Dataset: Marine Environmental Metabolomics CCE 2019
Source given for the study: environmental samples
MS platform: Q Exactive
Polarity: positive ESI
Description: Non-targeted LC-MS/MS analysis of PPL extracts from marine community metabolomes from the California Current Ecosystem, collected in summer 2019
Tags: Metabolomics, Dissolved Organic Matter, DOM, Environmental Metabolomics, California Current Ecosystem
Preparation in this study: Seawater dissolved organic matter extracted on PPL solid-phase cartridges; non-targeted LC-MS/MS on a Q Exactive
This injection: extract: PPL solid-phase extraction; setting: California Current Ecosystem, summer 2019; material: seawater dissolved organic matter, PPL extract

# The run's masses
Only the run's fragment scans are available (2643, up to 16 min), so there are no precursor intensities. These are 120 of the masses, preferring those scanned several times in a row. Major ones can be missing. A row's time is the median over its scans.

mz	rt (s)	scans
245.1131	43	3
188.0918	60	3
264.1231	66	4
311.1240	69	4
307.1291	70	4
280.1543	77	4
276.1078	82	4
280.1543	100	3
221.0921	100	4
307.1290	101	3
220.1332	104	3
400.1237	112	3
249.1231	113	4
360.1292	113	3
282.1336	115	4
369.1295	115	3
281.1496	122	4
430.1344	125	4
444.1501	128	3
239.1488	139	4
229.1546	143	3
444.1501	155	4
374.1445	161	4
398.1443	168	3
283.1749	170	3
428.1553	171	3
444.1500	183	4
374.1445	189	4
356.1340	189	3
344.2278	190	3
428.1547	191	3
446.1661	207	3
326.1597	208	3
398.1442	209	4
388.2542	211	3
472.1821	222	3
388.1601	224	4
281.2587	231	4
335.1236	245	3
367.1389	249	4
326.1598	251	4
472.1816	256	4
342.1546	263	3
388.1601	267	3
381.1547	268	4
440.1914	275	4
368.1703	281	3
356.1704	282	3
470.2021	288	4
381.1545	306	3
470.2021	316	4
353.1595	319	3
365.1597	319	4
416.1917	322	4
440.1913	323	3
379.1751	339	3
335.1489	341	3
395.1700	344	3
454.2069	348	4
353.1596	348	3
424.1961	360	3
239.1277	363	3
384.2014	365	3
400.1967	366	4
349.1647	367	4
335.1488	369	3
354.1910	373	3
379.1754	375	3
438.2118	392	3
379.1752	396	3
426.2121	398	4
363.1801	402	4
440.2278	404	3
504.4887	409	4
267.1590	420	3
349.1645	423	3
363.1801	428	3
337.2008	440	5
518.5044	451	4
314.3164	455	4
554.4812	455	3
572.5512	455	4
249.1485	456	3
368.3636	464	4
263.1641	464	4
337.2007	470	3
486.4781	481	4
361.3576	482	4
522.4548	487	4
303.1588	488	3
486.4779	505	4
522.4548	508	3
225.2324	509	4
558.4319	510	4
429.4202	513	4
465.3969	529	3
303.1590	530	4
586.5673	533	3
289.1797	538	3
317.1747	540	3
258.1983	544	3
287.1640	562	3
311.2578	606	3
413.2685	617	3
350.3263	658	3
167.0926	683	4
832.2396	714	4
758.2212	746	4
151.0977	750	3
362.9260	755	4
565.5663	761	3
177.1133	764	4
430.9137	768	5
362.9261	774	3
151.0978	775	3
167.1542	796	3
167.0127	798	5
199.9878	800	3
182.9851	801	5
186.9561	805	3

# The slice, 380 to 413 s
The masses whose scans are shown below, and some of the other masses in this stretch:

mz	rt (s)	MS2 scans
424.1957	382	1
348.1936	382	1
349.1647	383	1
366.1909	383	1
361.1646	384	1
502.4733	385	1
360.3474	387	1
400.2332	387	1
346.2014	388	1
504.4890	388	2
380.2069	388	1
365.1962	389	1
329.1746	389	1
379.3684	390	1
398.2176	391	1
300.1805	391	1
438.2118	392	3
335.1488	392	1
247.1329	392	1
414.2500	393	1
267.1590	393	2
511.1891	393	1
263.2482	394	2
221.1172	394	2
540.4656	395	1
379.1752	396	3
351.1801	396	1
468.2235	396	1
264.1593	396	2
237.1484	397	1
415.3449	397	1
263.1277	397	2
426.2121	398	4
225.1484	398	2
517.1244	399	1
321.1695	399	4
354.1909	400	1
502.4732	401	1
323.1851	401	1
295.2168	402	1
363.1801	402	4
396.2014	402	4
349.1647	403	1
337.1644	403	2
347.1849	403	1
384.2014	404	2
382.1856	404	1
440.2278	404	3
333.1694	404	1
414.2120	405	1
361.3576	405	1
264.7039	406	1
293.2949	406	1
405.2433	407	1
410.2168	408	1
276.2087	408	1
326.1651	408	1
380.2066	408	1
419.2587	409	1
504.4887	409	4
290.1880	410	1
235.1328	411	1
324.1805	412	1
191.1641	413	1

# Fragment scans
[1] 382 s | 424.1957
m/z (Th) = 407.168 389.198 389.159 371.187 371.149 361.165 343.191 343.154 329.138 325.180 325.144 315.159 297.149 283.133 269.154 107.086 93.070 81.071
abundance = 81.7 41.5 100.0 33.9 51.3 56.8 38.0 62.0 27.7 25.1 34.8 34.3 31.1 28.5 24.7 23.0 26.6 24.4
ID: C21H30NO8+; most likely C21H26O8 as [M+NH4]+. No structure assigned.
Fragment ions: 389.159 C21H25O7+; 361.165 C20H25O6+; 325.144 C20H21O4+; 315.159 C19H23O4+; 297.149 C19H21O3+; 283.133 C18H19O3+; 269.154 C18H21O2+; 107.086 C8H11+; 93.070 C7H9+; 81.071 C6H9+

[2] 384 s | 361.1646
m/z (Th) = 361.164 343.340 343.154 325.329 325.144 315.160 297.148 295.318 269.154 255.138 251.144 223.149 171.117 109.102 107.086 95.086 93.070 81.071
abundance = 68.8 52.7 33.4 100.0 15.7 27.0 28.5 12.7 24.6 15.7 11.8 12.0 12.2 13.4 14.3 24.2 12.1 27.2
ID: Composition C20H25O6+; not identified further.
Fragment ions: 361.164 C20H25O6+ (precursor); 343.154 C20H23O5+; 325.144 C20H21O4+; 315.160 C19H23O4+; 297.148 C19H21O3+; 269.154 C18H21O2+; 255.138 C17H19O2+; 251.144 C18H19O+; 223.149 C17H19+; 171.117 C13H15+; 109.102 C8H13+; 107.086 C8H11+; 95.086 C7H11+; 93.070 C7H9+; 81.071 C6H9+

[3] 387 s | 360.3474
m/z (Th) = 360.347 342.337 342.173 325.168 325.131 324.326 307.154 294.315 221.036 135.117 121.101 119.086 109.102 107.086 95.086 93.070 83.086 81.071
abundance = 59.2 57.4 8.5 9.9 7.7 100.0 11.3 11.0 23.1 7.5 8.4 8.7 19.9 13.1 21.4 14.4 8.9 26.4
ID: C21H46NO3+; most likely C21H45NO3 as [M+H]+. No structure assigned.
Fragment ions: 360.347 C21H46NO3+ (precursor); 324.326 C21H42NO+; 135.117 C10H15+; 119.086 C9H11+; 109.102 C8H13+; 107.086 C8H11+; 95.086 C7H11+; 93.070 C7H9+; 83.086 C6H11+; 81.071 C6H9+

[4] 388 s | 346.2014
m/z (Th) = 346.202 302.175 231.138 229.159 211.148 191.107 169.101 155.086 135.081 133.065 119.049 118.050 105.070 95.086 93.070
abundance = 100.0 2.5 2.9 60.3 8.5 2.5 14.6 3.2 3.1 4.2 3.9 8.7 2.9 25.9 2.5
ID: Composition C20H28NO4+; not identified further.
Fragment ions: 346.202 C20H28NO4+ (precursor); 231.138 C15H19O2+; 229.159 C16H21O+; 211.148 C16H19+; 191.107 C12H15O2+; 169.101 C13H13+; 155.086 C12H11+; 135.081 C9H11O+; 133.065 C9H9O+; 119.049 C8H7O+; 118.050 C4H8NO3+; 105.070 C8H9+; 95.086 C7H11+; 93.070 C7H9+

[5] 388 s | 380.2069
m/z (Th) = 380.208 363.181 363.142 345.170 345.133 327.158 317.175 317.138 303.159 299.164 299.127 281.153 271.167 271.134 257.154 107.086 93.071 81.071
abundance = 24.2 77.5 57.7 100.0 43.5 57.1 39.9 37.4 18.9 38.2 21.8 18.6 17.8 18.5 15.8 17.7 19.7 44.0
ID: C20H30NO6+; most likely C20H26O6 as [M+NH4]+. No structure assigned.
Fragment ions: 380.208 C20H30NO6+ (precursor); 363.181 C20H27O6+; 345.170 C20H25O5+; 271.134 C17H19O3+; 257.154 C17H21O2+; 107.086 C8H11+; 93.071 C7H9+; 81.071 C6H9+

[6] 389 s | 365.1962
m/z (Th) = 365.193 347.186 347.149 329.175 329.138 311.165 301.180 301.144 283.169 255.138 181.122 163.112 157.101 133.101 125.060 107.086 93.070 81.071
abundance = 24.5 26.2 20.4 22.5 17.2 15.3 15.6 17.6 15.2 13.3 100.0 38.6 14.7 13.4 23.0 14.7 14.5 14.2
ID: Composition C20H29O6+; not identified further.
Fragment ions: 365.193 C20H29O6+ (precursor); 347.186 C20H27O5+; 329.175 C20H25O4+; 311.165 C20H23O3+; 301.180 C19H25O3+; 301.144 C18H21O4+; 283.169 C19H23O2+; 255.138 C17H19O2+; 181.122 C11H17O2+; 163.112 C11H15O+; 157.101 C12H13+; 125.060 C7H9O2+; 107.086 C8H11+; 93.070 C7H9+; 81.071 C6H9+

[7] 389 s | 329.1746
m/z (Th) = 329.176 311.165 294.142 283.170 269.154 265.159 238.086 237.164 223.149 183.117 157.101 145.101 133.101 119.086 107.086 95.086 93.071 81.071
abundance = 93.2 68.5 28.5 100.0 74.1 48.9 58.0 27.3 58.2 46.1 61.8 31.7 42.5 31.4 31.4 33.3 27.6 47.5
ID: Precursor ion composition C20H25O4+; no structure assigned.
Fragment ions: 329.176 C20H25O4+ (precursor); 311.165 C20H23O3+; 283.170 C19H23O2+; 269.154 C18H21O2+; 265.159 C19H21O+; 237.164 C18H21+; 223.149 C17H19+; 183.117 C14H15+; 157.101 C12H13+; 119.086 C9H11+; 107.086 C8H11+; 95.086 C7H11+; 93.071 C7H9+; 81.071 C6H9+

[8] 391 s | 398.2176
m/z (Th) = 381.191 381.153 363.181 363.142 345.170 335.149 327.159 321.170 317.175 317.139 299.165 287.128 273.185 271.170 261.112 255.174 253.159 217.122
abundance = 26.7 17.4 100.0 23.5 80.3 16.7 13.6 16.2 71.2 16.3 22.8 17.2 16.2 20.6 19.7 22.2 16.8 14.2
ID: C20H32NO7+; most likely C20H28O7 as [M+NH4]+. No structure assigned.
Fragment ions: 381.191 C20H29O7+; 363.181 C20H27O6+; 345.170 C20H25O5+; 335.149 C18H23O6+; 327.159 C20H23O4+; 321.170 C18H25O5+; 317.175 C19H25O4+; 317.139 C18H21O5+; 299.165 C19H23O3+; 287.128 C17H19O4+; 273.185 C18H25O2+; 271.170 C18H23O2+; 255.174 C18H23O+; 253.159 C18H21O+; 217.122 C14H17O2+

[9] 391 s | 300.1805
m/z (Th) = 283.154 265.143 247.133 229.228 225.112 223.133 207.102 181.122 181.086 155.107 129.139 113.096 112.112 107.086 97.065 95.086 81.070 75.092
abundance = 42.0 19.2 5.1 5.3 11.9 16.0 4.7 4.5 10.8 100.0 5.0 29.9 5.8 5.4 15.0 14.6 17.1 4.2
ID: Composition C15H26NO5+; not identified further.
Fragment ions: 283.154 C15H23O5+; 265.143 C15H21O4+; 247.133 C15H19O3+; 225.112 C12H17O4+; 223.133 C13H19O3+; 207.102 C12H15O3+; 181.086 C10H13O3+; 155.107 C9H15O2+; 113.096 C7H13O+; 107.086 C8H11+; 97.065 C6H9O+; 95.086 C7H11+; 81.070 C6H9+

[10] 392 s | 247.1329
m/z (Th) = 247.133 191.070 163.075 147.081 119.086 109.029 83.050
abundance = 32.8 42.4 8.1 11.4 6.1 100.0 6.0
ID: Composition C15H19O3+; not identified further.
Fragment ions: 247.133 C15H19O3+ (precursor); 191.070 C11H11O3+; 163.075 C10H11O2+; 147.081 C10H11O+; 119.086 C9H11+; 109.029 C6H5O2+; 83.050 C5H7O+

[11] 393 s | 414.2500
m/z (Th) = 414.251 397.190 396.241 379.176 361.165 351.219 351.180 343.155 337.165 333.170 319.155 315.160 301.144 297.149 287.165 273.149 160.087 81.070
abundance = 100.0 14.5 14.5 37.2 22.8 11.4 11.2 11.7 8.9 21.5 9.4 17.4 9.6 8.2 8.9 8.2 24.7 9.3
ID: Losses from the precursor: H2O to 396.241. Low-mass fragments fit 160.087 C9H10N3+, 81.070 C6H9+.

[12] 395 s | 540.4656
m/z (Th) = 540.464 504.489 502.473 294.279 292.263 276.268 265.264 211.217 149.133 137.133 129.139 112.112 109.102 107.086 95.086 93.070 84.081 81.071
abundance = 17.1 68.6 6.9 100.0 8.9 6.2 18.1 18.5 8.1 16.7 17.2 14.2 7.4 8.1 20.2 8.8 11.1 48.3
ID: Low-mass fragments fit 149.133 C11H17+, 137.133 C10H17+, 129.139 C7H17N2+, 112.112 C7H14N+, 109.102 C8H13+, 107.086 C8H11+, 95.086 C7H11+, 93.070 C7H9+, 84.081 C5H10N+, 81.071 C6H9+.

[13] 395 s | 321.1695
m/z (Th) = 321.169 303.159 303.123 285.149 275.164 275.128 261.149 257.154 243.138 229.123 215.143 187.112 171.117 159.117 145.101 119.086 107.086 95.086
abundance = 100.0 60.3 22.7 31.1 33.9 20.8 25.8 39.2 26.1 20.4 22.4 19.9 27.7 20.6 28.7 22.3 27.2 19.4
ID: Composition C18H25O5+; not identified further.
Fragment ions: 321.169 C18H25O5+ (precursor); 303.159 C18H23O4+; 285.149 C18H21O3+; 275.164 C17H23O3+; 275.128 C16H19O4+; 261.149 C16H21O3+; 257.154 C17H21O2+; 243.138 C16H19O2+; 229.123 C15H17O2+; 215.143 C15H19O+; 187.112 C13H15O+; 171.117 C13H15+; 159.117 C12H15+; 119.086 C9H11+; 107.086 C8H11+; 95.086 C7H11+

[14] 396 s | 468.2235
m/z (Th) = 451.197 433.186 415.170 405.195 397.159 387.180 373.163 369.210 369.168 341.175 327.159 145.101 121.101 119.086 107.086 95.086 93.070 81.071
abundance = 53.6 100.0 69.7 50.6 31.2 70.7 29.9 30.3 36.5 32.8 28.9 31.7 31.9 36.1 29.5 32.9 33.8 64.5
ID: Composition C23H34NO9+; not identified further.
Fragment ions: 451.197 C23H31O9+; 433.186 C23H29O8+; 387.180 C22H27O6+; 341.175 C21H25O4+; 327.159 C20H23O4+; 119.086 C9H11+; 107.086 C8H11+; 95.086 C7H11+; 93.070 C7H9+; 81.071 C6H9+

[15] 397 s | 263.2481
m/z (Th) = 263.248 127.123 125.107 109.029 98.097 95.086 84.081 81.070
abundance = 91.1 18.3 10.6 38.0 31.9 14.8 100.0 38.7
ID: Composition C17H31N2+; not identified further.
Fragment ions: 263.248 C17H31N2+ (precursor); 127.123 C7H15N2+; 125.107 C7H13N2+; 98.097 C6H12N+; 95.086 C7H11+; 84.081 C5H10N+; 81.070 C6H9+

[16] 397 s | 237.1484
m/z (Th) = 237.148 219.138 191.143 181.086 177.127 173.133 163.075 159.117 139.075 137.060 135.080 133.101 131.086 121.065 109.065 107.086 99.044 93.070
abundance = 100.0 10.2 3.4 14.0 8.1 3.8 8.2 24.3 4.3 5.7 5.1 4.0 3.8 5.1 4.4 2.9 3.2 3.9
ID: C14H21O3+; most likely C14H20O3 as [M+H]+. No structure assigned.
Fragment ions: 237.148 C14H21O3+ (precursor); 219.138 C14H19O2+; 191.143 C13H19O+; 181.086 C10H13O3+; 177.127 C12H17O+; 173.133 C13H17+; 163.075 C10H11O2+; 159.117 C12H15+; 139.075 C8H11O2+; 137.060 C8H9O2+; 135.080 C9H11O+; 131.086 C10H11+; 121.065 C8H9O+; 109.065 C7H9O+; 107.086 C8H11+; 99.044 C5H7O2+; 93.070 C7H9+

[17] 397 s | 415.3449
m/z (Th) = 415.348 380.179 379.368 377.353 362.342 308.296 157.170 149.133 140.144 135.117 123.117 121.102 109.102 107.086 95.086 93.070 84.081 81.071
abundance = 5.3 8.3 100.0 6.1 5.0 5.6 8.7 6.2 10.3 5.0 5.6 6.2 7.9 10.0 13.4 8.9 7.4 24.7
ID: Losses from the precursor: HCl to 379.368. Low-mass fragments fit 149.133 C11H17+, 140.144 C9H18N+, 135.117 C10H15+, 123.117 C9H15+, 109.102 C8H13+, 107.086 C8H11+, 95.086 C7H11+, 93.070 C7H9+, 84.081 C5H10N+, 81.071 C6H9+.

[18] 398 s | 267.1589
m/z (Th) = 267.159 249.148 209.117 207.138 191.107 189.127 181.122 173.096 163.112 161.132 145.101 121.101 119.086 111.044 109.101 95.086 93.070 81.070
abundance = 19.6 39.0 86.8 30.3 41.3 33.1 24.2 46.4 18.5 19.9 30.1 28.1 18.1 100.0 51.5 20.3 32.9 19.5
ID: C15H23O4+; most likely C15H22O4 as [M+H]+. No structure assigned.
Fragment ions: 267.159 C15H23O4+ (precursor); 249.148 C15H21O3+; 209.117 C12H17O3+; 207.138 C13H19O2+; 191.107 C12H15O2+; 189.127 C13H17O+; 181.122 C11H17O2+; 173.096 C12H13O+; 163.112 C11H15O+; 161.132 C12H17+; 119.086 C9H11+; 111.044 C6H7O2+; 109.101 C8H13+; 95.086 C7H11+; 93.070 C7H9+; 81.070 C6H9+

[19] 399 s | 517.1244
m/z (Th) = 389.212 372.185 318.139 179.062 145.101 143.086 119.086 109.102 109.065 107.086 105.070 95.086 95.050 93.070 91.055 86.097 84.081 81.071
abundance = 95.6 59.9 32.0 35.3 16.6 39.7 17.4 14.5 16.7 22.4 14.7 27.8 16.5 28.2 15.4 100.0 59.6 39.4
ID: Low-mass fragments fit 143.086 C11H11+, 119.086 C9H11+, 109.102 C8H13+, 109.065 C7H9O+, 107.086 C8H11+, 105.070 C8H9+, 95.086 C7H11+, 95.050 C6H7O+, 93.070 C7H9+, 91.055 C7H7+, 86.097 C5H12N+, 84.081 C5H10N+, 81.071 C6H9+. Possible markers: 91.055 (benzyl or tropylium), 86.097 (leucine or isoleucine immonium), 84.081 (lysine or pipecolate immonium).

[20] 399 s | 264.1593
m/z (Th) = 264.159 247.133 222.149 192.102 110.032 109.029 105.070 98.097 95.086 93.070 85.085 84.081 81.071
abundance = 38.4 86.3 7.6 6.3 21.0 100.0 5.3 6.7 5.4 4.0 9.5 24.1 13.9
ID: Composition C15H22NO3+; not identified further.
Fragment ions: 264.159 C15H22NO3+ (precursor); 247.133 C15H19O3+; 222.149 C13H20NO2+; 192.102 C11H14NO2+; 109.029 C6H5O2+; 105.070 C8H9+; 98.097 C6H12N+; 95.086 C7H11+; 93.070 C7H9+; 84.081 C5H10N+; 81.071 C6H9+

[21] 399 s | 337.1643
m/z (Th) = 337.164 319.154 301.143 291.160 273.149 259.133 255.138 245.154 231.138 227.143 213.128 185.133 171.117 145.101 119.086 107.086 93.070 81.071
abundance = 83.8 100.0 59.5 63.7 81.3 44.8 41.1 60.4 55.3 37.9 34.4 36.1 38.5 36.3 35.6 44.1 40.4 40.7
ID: Formula only (level 4): ion C18H25O6+; adduct uncertain.
Fragment ions: 337.164 C18H25O6+ (precursor); 319.154 C18H23O5+; 291.160 C17H23O4+; 273.149 C17H21O3+; 259.133 C16H19O3+; 255.138 C17H19O2+; 245.154 C16H21O2+; 231.138 C15H19O2+; 227.143 C16H19O+; 213.128 C15H17O+; 185.133 C14H17+; 171.117 C13H15+; 119.086 C9H11+; 107.086 C8H11+; 93.070 C7H9+; 81.071 C6H9+

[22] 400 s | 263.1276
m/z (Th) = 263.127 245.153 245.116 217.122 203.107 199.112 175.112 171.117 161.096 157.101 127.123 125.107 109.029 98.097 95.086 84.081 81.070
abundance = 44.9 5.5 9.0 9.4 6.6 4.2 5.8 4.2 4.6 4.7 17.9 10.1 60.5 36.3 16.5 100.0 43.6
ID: Low-mass fragments fit 127.123 C7H15N2+, 125.107 C7H13N2+, 109.029 C6H5O2+, 98.097 C6H12N+, 95.086 C7H11+, 84.081 C5H10N+, 81.070 C6H9+. Possible markers: 84.081 (lysine or pipecolate immonium).

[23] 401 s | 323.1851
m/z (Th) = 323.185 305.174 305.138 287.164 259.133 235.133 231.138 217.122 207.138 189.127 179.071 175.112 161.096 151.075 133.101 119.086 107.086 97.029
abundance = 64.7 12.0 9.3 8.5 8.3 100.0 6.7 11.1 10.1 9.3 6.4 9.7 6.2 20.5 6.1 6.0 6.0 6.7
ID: Composition C18H27O5+; not identified further.
Fragment ions: 323.185 C18H27O5+ (precursor); 259.133 C16H19O3+; 235.133 C14H19O3+; 231.138 C15H19O2+; 217.122 C14H17O2+; 207.138 C13H19O2+; 189.127 C13H17O+; 179.071 C10H11O3+; 175.112 C12H15O+; 161.096 C11H13O+; 151.075 C9H11O2+; 119.086 C9H11+; 107.086 C8H11+; 97.029 C5H5O2+

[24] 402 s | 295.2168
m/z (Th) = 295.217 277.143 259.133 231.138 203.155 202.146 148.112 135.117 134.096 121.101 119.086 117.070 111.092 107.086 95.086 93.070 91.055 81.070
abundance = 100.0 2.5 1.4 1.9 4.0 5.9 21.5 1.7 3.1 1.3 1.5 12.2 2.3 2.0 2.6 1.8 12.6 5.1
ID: Composition C20H27N2+; not identified further.
Fragment ions: 295.217 C20H27N2+ (precursor); 203.155 C13H19N2+; 202.146 C13H18N2+•; 148.112 C10H14N+; 135.117 C10H15+; 134.096 C9H12N+; 119.086 C9H11+; 117.070 C9H9+; 111.092 C6H11N2+; 107.086 C8H11+; 95.086 C7H11+; 93.070 C7H9+; 91.055 C7H7+; 81.070 C6H9+

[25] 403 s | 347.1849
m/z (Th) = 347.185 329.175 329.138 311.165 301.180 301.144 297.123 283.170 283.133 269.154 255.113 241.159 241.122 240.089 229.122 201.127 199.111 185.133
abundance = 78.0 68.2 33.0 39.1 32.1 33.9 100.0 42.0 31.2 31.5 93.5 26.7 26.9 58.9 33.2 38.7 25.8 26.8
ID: Composition C20H27O5+; not identified further.
Fragment ions: 347.185 C20H27O5+ (precursor); 329.175 C20H25O4+; 311.165 C20H23O3+; 301.180 C19H25O3+; 301.144 C18H21O4+; 283.170 C19H23O2+; 283.133 C18H19O3+; 269.154 C18H21O2+; 241.159 C17H21O+; 229.122 C15H17O2+; 201.127 C14H17O+; 199.111 C14H15O+; 185.133 C14H17+

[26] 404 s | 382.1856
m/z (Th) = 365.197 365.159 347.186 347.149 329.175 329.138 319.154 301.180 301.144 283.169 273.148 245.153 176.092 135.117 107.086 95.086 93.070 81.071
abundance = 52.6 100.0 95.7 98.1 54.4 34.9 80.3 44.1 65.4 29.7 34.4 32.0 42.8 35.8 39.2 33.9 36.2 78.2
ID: Composition C19H28NO7+; not identified further.
Fragment ions: 347.149 C19H23O6+; 319.154 C18H23O5+; 301.144 C18H21O4+; 273.148 C17H21O3+; 176.092 C7H14NO4+; 135.117 C10H15+; 107.086 C8H11+; 95.086 C7H11+; 93.070 C7H9+; 81.071 C6H9+

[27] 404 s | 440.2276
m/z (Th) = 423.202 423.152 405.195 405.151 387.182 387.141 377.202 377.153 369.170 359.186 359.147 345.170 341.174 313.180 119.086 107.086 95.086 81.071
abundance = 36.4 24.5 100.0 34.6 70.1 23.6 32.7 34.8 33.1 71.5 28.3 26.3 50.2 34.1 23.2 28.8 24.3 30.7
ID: C22H34NO8+; most likely C22H30O8 as [M+NH4]+. No structure assigned. This scan alone may not settle the call.
Fragment ions: 423.202 C22H31O8+; 387.182 C22H27O6+; 359.186 C21H27O5+; 345.170 C20H25O5+; 313.180 C20H25O3+; 119.086 C9H11+; 107.086 C8H11+; 95.086 C7H11+; 81.071 C6H9+

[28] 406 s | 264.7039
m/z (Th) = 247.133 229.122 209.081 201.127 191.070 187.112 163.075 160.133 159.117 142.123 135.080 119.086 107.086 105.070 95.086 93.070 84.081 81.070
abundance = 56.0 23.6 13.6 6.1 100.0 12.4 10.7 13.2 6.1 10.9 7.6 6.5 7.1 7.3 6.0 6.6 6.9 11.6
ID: Not annotated.

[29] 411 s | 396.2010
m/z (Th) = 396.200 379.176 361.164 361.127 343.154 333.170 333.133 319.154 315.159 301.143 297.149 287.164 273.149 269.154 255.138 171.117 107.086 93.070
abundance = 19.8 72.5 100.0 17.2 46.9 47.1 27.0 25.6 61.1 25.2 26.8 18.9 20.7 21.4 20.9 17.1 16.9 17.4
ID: C20H30NO7+; most likely C20H26O7 as [M+NH4]+. No structure assigned.
Fragment ions: 396.200 C20H30NO7+ (precursor); 379.176 C20H27O7+; 315.159 C19H23O4+; 301.143 C18H21O4+; 297.149 C19H21O3+; 273.149 C17H21O3+; 269.154 C18H21O2+; 255.138 C17H19O2+; 171.117 C13H15+; 107.086 C8H11+; 93.070 C7H9+

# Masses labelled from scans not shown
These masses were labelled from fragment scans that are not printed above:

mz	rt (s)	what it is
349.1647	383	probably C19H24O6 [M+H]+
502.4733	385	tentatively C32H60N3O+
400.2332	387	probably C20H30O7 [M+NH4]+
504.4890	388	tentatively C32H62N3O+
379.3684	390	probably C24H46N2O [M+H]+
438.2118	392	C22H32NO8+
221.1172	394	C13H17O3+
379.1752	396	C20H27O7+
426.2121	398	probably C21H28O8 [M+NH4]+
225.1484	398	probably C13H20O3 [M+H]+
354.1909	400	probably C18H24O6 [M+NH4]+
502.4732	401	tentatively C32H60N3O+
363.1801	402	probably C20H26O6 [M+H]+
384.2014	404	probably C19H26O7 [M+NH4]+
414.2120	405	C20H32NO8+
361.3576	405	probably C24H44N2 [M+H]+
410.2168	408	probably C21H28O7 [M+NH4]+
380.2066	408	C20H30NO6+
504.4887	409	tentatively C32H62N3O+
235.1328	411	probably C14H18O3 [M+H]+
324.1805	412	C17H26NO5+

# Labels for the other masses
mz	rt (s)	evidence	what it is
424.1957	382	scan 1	probably C21H26O8 [M+NH4]+
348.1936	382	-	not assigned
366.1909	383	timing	probably [M+NH4]+ of the molecule that gives 349.1647 (C19H24O6)
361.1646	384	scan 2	C20H25O6+
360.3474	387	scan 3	probably C21H45NO3 [M+H]+
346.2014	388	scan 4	C20H28NO4+
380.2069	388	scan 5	probably C20H26O6 [M+NH4]+
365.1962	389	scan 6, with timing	probably [M+H-H2O]+ of the molecule that gives 400.2332 (C20H30O7)
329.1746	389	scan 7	C20H25O4+
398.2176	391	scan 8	probably C20H28O7 [M+NH4]+
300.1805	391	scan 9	C15H26NO5+
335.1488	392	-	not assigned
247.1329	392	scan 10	C15H19O3+
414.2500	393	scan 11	not assigned
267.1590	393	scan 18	probably C15H22O4 [M+H]+
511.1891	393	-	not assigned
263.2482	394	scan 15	C17H31N2+
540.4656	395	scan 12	not assigned
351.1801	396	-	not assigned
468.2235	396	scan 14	C23H34NO9+
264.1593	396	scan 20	C15H22NO3+
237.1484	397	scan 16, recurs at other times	probably C14H20O3 [M+H]+ (perhaps background, or a peak's tail)
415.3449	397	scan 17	not assigned
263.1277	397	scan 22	not assigned
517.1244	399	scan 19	not assigned
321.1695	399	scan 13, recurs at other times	C18H25O5+ (perhaps background, or a peak's tail)
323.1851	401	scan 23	C18H27O5+
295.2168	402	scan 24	C20H27N2+
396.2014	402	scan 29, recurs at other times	probably C20H26O7 [M+NH4]+ (perhaps background, or a peak's tail)
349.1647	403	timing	probably [M+H-H2O]+ of the molecule that gives 384.2014 (C19H26O7)
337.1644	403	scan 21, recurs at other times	C18H25O6+ (perhaps background, or a peak's tail)
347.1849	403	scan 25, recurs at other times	C20H27O5+ (perhaps background, or a peak's tail)
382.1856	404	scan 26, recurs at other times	C19H28NO7+ (perhaps background, or a peak's tail)
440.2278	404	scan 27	probably C22H30O8 [M+NH4]+
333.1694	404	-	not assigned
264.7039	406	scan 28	not assigned
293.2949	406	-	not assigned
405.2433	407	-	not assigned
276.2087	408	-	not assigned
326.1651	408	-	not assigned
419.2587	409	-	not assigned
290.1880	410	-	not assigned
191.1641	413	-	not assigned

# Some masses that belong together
- At 383 s, 2 masses probably come from one molecule, C19H24O6: 349.1647 [M+H]+ and 366.1909 [M+NH4]+.
- At 387 s, 2 masses probably come from one molecule, C20H30O7: 400.2332 [M+NH4]+ and 365.1962 [M+H-H2O]+.
- At 404 s, 2 masses probably come from one molecule, C19H26O7: 384.2014 [M+NH4]+ and 349.1647 [M+H-H2O]+.